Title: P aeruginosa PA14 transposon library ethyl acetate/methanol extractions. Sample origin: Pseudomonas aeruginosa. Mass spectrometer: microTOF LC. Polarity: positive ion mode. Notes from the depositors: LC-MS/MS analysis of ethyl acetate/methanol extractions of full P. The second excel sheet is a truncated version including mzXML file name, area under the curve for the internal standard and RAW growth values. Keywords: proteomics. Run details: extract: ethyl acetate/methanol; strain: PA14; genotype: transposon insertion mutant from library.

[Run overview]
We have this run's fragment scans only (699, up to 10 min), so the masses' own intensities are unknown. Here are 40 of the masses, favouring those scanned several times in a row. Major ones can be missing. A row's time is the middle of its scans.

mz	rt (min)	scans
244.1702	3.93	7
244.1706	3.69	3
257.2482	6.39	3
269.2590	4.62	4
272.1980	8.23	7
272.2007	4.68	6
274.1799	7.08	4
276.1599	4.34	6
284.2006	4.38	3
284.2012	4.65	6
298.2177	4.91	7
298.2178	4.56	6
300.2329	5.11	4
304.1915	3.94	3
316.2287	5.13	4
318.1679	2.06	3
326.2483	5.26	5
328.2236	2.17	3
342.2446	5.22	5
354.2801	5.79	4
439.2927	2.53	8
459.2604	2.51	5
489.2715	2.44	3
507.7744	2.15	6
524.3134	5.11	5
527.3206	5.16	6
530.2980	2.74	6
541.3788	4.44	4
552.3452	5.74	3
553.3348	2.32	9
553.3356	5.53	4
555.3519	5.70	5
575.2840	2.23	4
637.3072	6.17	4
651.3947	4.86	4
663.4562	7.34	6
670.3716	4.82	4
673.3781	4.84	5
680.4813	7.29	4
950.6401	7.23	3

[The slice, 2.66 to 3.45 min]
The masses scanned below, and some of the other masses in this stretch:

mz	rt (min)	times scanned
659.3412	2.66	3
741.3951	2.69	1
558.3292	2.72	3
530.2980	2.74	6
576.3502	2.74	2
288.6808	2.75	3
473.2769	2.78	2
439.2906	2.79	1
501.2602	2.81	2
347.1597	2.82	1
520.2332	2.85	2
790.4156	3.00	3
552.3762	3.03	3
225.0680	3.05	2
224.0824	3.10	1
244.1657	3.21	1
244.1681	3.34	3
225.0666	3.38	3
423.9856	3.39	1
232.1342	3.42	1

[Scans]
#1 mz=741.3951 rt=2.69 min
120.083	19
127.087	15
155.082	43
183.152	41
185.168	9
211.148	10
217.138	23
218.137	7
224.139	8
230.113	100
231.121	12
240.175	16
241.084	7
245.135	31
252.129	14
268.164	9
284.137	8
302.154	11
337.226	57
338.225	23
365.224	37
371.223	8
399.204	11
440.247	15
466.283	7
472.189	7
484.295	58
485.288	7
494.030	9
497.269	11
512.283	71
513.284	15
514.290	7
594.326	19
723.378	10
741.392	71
Losses from the precursor: H2O to 723.378. Fragments: 240.175 C17H22N+, 155.082 C7H11N2O2+, 127.087 C6H11N2O+. Tentatively CCC(C)C(NC(=O)C1CCCN1C(=O)CNC(=O)C1CCCN1C(=O)C(N)Cc1ccccc1)C(=O)N1CCCC1C(=O)NC(CC(N)=O)C(=O)O or a related isomer (C36H52N8O9, [M+H]+).

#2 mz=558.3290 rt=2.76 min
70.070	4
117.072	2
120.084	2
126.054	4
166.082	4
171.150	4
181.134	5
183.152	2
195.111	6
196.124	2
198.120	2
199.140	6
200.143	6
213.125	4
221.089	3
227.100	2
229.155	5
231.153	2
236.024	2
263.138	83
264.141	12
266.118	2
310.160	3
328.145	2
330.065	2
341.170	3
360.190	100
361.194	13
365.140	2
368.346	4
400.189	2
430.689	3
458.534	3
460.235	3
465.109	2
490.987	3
Fragment formulas: 229.155 C11H21N2O3+, 200.143 C14H18N+, 181.134 C10H17N2O+, 171.150 C9H19N2O+, 166.082 C4H12N3O4+. [M+H]+ of C29H43N5O6; probably CC(C)C(N)C(=O)NC(C(=O)N1CCCC1C(=O)N1CCCC1C(=O)NC(Cc1ccccc1)C(=O)O)C(C)C or a near isomer.

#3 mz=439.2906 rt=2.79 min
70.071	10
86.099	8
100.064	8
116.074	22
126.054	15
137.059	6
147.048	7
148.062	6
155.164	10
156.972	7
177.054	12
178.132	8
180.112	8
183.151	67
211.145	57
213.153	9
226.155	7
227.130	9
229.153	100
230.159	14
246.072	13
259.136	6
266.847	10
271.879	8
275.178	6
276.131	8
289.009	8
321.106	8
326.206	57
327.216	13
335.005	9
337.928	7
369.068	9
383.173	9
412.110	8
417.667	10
Assigned ions: 326.206 C16H28N3O4+, 229.153 C11H21N2O3+, 211.145 C11H19N2O2+, 180.112 C9H14N3O+, 177.054 C10H9O3+, 126.054 C6H8NO2+. Ion formula probably C22H39N4O5+.

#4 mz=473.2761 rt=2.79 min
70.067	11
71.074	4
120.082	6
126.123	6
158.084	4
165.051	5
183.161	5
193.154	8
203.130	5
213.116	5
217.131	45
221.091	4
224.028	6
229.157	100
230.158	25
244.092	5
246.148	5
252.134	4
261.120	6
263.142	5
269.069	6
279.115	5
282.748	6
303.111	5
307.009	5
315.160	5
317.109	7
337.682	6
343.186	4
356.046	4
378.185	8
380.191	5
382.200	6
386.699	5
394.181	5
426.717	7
Likely formula C25H36N4O5 ([M+H]+, ion C25H37N4O5+). Likely class: Polypeptides. A better scan would help confirm this.
Chance of each structure for C25H36N4O5 [M+H]+: 0.15 CCC(C)C(NC(=O)C1CCCN1C(=O)C(Cc1ccccc1)NC(=O)C1CCCN1)C(=O)O (in silico) | 0.03 CC(C)CC(NC(=O)C1CCCN1C(=O)C(Cc1ccccc1)NC(=O)C1CCCN1)C(=O)O (in silico) | 0.82 other

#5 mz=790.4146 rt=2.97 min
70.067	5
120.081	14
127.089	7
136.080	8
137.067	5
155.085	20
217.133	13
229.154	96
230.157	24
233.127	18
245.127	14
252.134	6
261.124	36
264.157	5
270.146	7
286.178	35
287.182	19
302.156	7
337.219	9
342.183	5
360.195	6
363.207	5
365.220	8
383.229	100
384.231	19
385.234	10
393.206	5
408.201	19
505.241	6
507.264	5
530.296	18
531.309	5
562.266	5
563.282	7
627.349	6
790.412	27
Likely formula C41H55N7O9 ([M+H]+, ion C41H56N7O9+). A better scan would help confirm this.
Chance of each structure for C41H55N7O9 [M+H]+: 0.44 CCC(C)C(NC(=O)C1CCCN1C(=O)CNC(=O)C1CCCN1C(=O)C(Cc1ccccc1)NC(=O)C1CCCN1C(=O)C(N)Cc1ccc(O)cc1)C(=O)O | 0.56 other

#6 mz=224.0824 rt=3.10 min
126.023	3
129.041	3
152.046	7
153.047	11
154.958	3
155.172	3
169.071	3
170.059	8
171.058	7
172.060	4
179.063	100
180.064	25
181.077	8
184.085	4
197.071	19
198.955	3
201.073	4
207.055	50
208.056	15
Losses from the precursor: NH3 to 207.055, HCN to 197.071. Peaks explained: 207.055 C13H7N2O+, 197.071 C12H9N2O+, 181.077 C12H9N2+. Best structure, with high confidence: phenazine-1-carboxamide, NC(=O)c1cccc2nc3ccccc3nc12 (C13H9N3O, [M+H]+). Much of the strong signal is not assigned to this ion.

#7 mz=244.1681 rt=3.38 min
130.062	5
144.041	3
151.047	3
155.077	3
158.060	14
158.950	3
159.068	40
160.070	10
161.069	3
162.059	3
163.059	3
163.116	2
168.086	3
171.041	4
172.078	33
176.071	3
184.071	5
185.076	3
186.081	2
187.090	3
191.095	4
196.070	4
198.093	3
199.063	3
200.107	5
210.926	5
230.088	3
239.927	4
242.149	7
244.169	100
Fragment formulas: 200.107 C13H14NO+, 158.060 C10H8NO+. Likely formula C16H21NO ([M+H]+, ion C16H22NO+).

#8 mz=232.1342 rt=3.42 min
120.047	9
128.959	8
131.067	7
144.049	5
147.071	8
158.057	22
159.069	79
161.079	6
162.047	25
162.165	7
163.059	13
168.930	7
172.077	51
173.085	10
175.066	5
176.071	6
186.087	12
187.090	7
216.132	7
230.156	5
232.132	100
Fragment formulas: 176.071 C10H10NO2+, 172.077 C11H10NO+. Ion formula probably C14H18NO2+.
Chance of each structure for C14H17NO2 [M+H]+: 0.08 1-hydroxy-2-pentylquinolin-4-one, CCCCCc1cc(=O)c2ccccc2n1O | 0.03 CC(C)(O)CCc1cc(=O)c2ccccc2[nH]1 (in silico) | 0.89 other

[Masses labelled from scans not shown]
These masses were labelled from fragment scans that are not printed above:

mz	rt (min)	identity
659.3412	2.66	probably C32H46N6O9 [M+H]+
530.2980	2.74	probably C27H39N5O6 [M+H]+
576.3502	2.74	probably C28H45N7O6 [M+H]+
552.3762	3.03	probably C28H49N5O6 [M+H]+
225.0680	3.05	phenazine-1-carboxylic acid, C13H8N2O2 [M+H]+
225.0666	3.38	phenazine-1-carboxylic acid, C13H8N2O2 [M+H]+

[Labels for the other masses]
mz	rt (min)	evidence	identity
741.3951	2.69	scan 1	tentatively CCC(C)C(NC(=O)C1CCCN1C(=O)CNC(=O)C1CCCN1C(=O)C(N)Cc1ccccc1)C(=O)N1CCCC1C(=O)NC(CC(N)=O)C(=O)O or an isomer, C36H52N8O9 [M+H]+
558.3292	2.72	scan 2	likely CC(C)C(N)C(=O)NC(C(=O)N1CCCC1C(=O)N1CCCC1C(=O)NC(Cc1ccccc1)C(=O)O)C(C)C or an isomer, C29H43N5O6 [M+H]+
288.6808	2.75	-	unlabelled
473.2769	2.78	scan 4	probably C25H36N4O5 [M+H]+
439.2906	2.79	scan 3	tentatively C22H39N4O5+
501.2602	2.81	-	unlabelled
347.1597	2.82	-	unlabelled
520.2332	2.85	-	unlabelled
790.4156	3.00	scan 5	probably C41H55N7O9 [M+H]+
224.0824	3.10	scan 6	likely phenazine-1-carboxamide, C13H9N3O [M+H]+ (the spectrum may be mixed)
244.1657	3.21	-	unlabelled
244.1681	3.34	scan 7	probably C16H21NO [M+H]+
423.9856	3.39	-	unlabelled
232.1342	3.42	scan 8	tentatively C14H18NO2+